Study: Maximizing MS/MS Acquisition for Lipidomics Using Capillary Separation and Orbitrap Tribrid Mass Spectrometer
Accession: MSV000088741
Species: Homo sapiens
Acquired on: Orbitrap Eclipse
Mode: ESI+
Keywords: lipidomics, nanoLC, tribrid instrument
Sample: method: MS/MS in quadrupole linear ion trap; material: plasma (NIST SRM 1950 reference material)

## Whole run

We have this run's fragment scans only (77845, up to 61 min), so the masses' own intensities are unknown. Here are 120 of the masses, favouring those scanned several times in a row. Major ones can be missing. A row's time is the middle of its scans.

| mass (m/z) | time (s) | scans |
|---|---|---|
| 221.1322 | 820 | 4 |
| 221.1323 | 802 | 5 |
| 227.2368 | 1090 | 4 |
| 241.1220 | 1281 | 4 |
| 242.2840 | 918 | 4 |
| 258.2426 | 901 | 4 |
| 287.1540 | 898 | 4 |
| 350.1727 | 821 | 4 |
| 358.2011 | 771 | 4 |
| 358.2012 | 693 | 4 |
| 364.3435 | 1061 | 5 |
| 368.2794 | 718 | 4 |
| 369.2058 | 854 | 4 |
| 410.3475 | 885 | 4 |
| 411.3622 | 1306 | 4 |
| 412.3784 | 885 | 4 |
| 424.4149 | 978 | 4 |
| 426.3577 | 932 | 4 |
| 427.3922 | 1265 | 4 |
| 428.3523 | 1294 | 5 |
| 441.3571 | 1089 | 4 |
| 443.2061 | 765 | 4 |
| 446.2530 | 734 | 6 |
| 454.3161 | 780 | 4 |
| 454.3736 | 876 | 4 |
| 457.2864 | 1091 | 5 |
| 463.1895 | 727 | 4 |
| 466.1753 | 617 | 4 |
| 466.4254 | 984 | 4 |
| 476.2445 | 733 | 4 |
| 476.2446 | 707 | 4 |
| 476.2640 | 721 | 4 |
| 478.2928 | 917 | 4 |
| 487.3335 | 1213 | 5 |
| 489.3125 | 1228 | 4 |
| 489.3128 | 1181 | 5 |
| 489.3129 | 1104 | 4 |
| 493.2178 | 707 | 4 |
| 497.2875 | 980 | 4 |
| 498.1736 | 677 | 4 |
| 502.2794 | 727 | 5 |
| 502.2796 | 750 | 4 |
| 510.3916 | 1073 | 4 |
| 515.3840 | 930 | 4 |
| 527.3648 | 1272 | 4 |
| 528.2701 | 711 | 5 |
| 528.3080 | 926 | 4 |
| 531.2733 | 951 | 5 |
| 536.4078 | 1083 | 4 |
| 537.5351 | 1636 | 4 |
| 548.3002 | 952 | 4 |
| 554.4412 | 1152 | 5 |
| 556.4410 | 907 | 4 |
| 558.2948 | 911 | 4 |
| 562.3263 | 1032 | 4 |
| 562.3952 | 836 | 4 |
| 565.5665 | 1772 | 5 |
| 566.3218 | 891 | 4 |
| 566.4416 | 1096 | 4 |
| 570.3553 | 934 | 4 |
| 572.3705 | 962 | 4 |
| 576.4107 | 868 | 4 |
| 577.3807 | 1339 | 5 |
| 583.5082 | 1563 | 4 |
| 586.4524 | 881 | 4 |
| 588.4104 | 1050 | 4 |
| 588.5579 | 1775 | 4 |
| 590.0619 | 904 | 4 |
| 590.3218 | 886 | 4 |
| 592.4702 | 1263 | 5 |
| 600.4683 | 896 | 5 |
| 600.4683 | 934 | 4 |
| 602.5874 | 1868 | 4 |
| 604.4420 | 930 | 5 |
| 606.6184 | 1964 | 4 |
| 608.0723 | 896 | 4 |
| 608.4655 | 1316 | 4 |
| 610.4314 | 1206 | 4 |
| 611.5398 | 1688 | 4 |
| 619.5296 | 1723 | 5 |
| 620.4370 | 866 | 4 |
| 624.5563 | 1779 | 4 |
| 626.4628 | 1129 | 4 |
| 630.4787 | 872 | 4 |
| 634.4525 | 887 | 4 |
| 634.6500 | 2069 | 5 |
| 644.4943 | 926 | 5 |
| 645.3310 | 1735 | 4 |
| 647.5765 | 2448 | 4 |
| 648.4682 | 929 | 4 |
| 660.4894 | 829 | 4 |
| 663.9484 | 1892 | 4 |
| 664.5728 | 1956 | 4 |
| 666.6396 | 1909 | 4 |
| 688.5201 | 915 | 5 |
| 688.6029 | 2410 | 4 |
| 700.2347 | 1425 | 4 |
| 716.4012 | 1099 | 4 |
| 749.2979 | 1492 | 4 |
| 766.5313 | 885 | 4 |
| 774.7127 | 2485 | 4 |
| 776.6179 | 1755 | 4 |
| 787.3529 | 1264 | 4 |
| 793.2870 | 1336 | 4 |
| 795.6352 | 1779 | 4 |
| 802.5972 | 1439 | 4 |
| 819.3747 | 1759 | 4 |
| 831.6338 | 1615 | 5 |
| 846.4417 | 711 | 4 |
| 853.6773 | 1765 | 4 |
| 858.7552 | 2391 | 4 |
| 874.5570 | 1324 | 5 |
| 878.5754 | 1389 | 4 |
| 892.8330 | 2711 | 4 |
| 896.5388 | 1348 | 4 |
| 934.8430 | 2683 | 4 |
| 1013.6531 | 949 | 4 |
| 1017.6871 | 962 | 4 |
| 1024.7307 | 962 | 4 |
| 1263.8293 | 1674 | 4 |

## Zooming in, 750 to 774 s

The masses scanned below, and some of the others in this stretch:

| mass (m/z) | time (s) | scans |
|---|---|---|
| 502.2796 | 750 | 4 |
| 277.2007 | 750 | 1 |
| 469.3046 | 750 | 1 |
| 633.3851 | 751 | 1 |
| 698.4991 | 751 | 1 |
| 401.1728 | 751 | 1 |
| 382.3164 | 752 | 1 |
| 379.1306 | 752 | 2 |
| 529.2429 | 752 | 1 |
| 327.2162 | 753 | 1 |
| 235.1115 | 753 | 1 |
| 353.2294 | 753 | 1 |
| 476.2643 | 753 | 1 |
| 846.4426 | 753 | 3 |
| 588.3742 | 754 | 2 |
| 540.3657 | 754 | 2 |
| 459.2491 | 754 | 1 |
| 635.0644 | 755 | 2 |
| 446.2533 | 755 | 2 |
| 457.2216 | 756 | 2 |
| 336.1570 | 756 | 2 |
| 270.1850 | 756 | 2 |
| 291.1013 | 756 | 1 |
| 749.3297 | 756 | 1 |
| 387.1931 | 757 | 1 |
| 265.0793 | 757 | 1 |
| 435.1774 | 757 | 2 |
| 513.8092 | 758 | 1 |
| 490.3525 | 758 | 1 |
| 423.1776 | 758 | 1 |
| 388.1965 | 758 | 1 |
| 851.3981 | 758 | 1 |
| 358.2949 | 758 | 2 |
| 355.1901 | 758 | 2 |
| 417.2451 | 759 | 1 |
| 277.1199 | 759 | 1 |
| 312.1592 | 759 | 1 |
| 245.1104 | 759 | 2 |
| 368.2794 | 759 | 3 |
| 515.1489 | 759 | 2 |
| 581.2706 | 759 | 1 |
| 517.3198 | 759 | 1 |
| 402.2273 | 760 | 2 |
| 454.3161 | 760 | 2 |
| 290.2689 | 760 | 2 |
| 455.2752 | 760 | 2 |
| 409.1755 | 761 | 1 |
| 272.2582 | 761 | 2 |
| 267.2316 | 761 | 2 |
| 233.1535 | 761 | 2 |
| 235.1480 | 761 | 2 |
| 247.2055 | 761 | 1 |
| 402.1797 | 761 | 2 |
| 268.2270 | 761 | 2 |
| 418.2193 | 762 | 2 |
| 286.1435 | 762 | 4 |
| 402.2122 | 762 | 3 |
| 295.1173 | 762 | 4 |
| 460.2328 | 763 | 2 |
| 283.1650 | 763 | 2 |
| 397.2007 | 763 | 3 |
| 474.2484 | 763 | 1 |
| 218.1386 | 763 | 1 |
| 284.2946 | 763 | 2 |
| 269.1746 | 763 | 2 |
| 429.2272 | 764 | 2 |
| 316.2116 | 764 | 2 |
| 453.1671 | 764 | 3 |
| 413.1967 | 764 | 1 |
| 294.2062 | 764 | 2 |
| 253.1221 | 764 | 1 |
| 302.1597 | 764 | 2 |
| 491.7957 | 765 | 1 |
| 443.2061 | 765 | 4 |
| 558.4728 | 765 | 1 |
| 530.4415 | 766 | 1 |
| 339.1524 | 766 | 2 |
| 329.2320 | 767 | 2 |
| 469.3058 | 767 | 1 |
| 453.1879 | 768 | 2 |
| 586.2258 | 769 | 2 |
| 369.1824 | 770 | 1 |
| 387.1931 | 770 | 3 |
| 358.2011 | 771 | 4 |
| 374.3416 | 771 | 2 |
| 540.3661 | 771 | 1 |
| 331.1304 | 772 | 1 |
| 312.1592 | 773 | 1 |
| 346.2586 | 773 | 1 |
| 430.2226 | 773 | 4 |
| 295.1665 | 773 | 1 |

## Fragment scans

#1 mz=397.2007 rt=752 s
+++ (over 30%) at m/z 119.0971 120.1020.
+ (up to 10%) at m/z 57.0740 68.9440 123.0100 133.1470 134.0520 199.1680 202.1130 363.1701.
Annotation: Ion formula C24H29O5+; adduct and structure open. This scan alone may not settle the call. Much of the strong signal is not assigned to this ion.

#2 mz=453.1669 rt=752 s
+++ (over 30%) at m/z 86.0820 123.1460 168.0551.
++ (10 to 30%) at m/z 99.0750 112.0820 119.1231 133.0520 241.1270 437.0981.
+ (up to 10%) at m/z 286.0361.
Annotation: Unassigned.

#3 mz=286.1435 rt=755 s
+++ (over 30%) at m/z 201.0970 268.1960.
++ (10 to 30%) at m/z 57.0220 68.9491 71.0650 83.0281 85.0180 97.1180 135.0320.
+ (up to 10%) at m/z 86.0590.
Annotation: Ion formula probably C17H20NO3+. Much of the strong signal is not assigned to this ion.

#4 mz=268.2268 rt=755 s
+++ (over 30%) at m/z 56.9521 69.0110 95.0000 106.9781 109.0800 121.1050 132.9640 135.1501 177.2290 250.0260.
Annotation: Ion formula probably C16H30NO2+. Much of the strong signal is not assigned to this ion.

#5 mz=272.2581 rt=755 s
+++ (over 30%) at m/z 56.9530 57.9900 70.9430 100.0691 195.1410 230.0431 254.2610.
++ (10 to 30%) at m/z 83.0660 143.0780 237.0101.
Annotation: Ion formula probably C16H34NO2+. Much of the strong signal is not assigned to this ion.

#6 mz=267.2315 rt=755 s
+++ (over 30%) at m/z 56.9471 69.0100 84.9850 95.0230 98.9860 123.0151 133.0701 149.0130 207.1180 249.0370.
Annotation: No annotation.

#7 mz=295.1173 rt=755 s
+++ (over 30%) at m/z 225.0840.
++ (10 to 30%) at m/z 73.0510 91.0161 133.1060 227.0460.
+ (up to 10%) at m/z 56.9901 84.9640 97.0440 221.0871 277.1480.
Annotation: Likely siloxane background ion. This scan alone may not settle the call. (p = 0.93)

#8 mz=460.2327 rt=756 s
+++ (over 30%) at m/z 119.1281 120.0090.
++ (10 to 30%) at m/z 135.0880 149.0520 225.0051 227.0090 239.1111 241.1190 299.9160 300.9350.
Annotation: Ion formula probably C25H34NO7+. This scan alone may not settle the call. Much of the strong signal is not assigned to this ion.

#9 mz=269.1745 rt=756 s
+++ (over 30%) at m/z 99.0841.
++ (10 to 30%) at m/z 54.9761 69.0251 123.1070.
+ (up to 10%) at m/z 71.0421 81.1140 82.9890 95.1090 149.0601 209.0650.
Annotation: Ion formula probably C15H25O4+. This scan alone may not settle the call. Much of the strong signal is not assigned to this ion.

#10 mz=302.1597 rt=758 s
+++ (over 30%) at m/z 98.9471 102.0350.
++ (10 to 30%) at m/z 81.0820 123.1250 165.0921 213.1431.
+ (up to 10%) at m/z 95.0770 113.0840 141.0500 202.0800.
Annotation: Ion formula C14H24NO6+; adduct and structure open. This scan alone may not settle the call. Much of the strong signal is not assigned to this ion.

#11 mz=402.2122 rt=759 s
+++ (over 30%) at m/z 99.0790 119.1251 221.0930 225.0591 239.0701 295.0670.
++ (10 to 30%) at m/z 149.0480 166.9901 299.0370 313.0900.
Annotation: Likely siloxane background ion. This scan alone may not settle the call. (p = 0.93)

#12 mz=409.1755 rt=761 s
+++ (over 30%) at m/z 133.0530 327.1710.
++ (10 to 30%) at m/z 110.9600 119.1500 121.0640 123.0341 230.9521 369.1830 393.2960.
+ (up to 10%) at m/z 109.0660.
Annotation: Ion formula probably C23H25N2O5+.

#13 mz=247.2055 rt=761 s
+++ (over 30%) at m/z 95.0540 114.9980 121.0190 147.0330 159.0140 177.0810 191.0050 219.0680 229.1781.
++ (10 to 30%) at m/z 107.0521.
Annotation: Unknown.

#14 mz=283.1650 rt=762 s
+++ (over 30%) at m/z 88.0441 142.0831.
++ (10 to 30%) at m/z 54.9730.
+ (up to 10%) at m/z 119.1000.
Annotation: Ion formula probably C14H23N2O4+. This scan alone may not settle the call. Much of the strong signal is not assigned to this ion.

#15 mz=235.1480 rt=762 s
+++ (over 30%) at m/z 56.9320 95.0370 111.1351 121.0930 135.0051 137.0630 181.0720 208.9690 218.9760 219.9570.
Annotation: Ion formula probably C18H19+. This scan alone may not settle the call. Much of the strong signal is not assigned to this ion.

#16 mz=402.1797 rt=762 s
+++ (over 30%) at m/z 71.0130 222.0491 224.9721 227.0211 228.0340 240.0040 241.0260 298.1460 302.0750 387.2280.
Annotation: Unknown.

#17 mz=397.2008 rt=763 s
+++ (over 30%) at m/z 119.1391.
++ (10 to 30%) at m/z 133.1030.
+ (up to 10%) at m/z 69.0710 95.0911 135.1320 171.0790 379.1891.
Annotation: Ion formula C24H29O5+; adduct and structure open. This scan alone may not settle the call. Much of the strong signal is not assigned to this ion.

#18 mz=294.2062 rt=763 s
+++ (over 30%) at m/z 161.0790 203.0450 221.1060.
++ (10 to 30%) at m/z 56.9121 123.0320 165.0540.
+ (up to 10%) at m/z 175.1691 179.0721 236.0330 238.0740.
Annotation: Ion formula probably C17H28NO3+.

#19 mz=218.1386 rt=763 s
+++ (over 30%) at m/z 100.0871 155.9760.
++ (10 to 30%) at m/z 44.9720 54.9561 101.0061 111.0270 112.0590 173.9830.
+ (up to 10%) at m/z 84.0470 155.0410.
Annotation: Ion formula probably C10H20NO4+.

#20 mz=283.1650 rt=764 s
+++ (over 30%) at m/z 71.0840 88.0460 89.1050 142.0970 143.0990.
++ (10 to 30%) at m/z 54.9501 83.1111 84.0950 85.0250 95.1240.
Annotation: Ion formula probably C14H23N2O4+. This scan alone may not settle the call. Much of the strong signal is not assigned to this ion.

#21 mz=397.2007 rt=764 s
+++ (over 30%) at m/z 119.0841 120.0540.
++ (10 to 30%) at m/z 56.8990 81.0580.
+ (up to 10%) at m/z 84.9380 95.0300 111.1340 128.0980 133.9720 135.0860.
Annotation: Ion formula C24H29O5+; adduct and structure open. This scan alone may not settle the call.

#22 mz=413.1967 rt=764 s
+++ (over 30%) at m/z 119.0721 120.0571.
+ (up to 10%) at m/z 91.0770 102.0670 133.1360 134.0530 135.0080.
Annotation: Formula candidates: C25H25N4O2+, score 0.10.

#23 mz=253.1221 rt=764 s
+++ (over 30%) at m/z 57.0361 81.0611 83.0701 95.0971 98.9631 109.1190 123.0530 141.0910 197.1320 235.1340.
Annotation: Not annotated.

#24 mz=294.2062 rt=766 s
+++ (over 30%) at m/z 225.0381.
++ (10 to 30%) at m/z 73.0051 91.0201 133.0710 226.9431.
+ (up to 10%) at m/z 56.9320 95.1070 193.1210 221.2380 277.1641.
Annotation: Ion formula probably C17H28NO3+. Much of the strong signal is not assigned to this ion.

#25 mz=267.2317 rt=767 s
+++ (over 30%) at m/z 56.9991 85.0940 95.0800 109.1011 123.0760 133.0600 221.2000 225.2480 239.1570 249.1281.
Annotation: Ion formula probably C17H31O2+. Much of the strong signal is not assigned to this ion.

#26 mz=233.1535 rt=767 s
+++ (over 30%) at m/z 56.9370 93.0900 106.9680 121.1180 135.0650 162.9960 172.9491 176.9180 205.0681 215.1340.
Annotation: Unknown.

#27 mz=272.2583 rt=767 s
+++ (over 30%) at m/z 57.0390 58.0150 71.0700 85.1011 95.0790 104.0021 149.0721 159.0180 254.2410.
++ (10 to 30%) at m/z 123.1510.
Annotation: Ion formula probably C16H34NO2+. Much of the strong signal is not assigned to this ion.

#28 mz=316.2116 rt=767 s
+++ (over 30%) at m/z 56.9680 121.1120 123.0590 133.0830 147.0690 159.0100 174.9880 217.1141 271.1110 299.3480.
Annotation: Ion formula C16H30NO5+; adduct and structure open. This scan alone may not settle the call. Much of the strong signal is not assigned to this ion.

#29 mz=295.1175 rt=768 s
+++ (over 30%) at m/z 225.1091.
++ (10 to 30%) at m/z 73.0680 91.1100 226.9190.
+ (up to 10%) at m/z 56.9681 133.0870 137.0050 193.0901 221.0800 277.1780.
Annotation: Likely siloxane background ion. This scan alone may not settle the call. (p = 0.93)

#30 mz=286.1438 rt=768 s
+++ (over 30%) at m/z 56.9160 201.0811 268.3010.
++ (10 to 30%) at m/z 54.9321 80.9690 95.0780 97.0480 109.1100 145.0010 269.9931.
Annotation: Ion formula probably C17H20NO3+. Much of the strong signal is not assigned to this ion.

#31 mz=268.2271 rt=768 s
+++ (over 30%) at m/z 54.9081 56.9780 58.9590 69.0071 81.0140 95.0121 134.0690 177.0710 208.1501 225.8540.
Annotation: Ion formula probably C16H30NO2+. Much of the strong signal is not assigned to this ion.

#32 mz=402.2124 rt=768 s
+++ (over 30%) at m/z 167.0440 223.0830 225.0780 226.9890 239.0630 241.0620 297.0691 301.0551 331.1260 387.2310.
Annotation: Likely siloxane background ion. This scan alone may not settle the call. (p = 0.93)

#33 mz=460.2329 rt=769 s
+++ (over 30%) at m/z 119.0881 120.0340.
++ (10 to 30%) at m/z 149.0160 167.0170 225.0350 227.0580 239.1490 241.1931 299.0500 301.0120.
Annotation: Ion formula probably C25H34NO7+. This scan alone may not settle the call. Much of the strong signal is not assigned to this ion.

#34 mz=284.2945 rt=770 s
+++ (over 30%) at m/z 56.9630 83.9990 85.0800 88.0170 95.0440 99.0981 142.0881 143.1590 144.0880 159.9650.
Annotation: Ion formula probably C18H38NO+. Much of the strong signal is not assigned to this ion.

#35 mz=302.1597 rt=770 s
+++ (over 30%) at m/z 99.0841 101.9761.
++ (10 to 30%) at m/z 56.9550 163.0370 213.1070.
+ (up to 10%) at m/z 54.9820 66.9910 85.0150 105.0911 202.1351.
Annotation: Ion formula C14H24NO6+; adduct and structure open. This scan alone may not settle the call. Much of the strong signal is not assigned to this ion.

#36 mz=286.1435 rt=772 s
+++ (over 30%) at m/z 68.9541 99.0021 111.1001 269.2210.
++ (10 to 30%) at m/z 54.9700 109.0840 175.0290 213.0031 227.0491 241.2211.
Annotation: Ion formula probably C17H20NO3+. This scan alone may not settle the call. Much of the strong signal is not assigned to this ion.

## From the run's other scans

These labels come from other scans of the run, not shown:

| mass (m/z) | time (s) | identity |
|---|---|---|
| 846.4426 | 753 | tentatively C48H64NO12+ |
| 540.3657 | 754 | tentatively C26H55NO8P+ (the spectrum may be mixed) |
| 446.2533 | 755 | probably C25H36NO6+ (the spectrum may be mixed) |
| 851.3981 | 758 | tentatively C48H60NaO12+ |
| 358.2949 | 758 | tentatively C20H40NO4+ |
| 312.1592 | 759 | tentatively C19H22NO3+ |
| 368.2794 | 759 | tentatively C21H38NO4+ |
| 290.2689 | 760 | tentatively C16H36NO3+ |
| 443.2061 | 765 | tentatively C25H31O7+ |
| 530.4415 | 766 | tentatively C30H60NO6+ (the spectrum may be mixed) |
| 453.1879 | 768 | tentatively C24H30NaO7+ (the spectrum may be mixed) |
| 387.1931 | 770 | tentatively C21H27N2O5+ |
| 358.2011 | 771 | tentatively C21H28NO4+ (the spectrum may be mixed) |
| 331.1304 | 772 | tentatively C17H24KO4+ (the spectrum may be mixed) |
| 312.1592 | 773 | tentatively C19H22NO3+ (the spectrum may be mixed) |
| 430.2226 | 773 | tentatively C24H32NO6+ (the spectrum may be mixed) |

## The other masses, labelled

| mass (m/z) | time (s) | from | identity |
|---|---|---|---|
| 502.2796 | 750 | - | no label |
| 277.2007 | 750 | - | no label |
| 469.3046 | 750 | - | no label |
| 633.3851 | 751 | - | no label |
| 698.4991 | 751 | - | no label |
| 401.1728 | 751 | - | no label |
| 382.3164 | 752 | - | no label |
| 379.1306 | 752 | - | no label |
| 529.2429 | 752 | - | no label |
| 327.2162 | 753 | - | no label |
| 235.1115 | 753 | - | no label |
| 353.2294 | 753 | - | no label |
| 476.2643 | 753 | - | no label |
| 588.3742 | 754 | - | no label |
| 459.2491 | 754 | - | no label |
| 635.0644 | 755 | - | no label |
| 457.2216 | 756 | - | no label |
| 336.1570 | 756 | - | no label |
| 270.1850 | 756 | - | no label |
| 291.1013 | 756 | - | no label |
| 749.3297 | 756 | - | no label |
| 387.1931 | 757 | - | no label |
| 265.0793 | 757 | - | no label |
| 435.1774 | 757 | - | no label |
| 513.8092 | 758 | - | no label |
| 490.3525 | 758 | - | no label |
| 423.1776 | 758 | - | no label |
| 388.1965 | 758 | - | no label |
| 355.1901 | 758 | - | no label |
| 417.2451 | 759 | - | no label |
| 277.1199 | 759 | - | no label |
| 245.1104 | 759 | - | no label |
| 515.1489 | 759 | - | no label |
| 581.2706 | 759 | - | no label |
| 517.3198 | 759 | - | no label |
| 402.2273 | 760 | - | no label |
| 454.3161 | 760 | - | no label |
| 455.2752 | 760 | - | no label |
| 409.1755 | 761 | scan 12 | tentatively C23H25N2O5+ |
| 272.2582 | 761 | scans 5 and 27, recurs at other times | tentatively C16H34NO2+ (the spectrum may be mixed) (perhaps background, or a peak's tail) |
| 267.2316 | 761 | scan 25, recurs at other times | tentatively C17H31O2+ (the spectrum may be mixed) (perhaps background, or a peak's tail) |
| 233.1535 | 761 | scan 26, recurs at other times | no label (perhaps background, or a peak's tail) |
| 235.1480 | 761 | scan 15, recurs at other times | tentatively C18H19+ (the spectrum may be mixed) (perhaps background, or a peak's tail) |
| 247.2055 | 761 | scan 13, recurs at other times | no label (perhaps background, or a peak's tail) |
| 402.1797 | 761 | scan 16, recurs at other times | no label (perhaps background, or a peak's tail) |
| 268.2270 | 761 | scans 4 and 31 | tentatively C16H30NO2+ (the spectrum may be mixed) |
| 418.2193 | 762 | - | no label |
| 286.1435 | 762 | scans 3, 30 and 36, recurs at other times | tentatively C17H20NO3+ (the spectrum may be mixed) (perhaps background, or a peak's tail) |
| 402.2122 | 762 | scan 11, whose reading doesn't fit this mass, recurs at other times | no label (perhaps background, or a peak's tail) |
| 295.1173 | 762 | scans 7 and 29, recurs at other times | probably a siloxane background ion (perhaps background, or a peak's tail) |
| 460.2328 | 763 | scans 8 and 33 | tentatively C25H34NO7+ (the spectrum may be mixed) |
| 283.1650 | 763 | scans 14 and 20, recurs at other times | tentatively C14H23N2O4+ (the spectrum may be mixed) (perhaps background, or a peak's tail) |
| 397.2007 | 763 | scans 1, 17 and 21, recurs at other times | probably C24H29O5+ (the spectrum may be mixed) (perhaps background, or a peak's tail) |
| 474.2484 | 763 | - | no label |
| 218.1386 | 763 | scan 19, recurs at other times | tentatively C10H20NO4+ (perhaps background, or a peak's tail) |
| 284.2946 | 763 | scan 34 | tentatively C18H38NO+ (the spectrum may be mixed) |
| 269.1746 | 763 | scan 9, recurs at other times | tentatively C15H25O4+ (the spectrum may be mixed) (perhaps background, or a peak's tail) |
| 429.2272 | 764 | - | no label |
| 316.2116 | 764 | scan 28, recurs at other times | probably C16H30NO5+ (the spectrum may be mixed) (perhaps background, or a peak's tail) |
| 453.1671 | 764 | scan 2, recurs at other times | no label (perhaps background, or a peak's tail) |
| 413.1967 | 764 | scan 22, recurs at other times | no label (perhaps background, or a peak's tail) |
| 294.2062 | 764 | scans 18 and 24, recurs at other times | tentatively C17H28NO3+ (perhaps background, or a peak's tail) |
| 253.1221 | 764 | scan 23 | no label |
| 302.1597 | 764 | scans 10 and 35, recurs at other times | probably C14H24NO6+ (the spectrum may be mixed) (perhaps background, or a peak's tail) |
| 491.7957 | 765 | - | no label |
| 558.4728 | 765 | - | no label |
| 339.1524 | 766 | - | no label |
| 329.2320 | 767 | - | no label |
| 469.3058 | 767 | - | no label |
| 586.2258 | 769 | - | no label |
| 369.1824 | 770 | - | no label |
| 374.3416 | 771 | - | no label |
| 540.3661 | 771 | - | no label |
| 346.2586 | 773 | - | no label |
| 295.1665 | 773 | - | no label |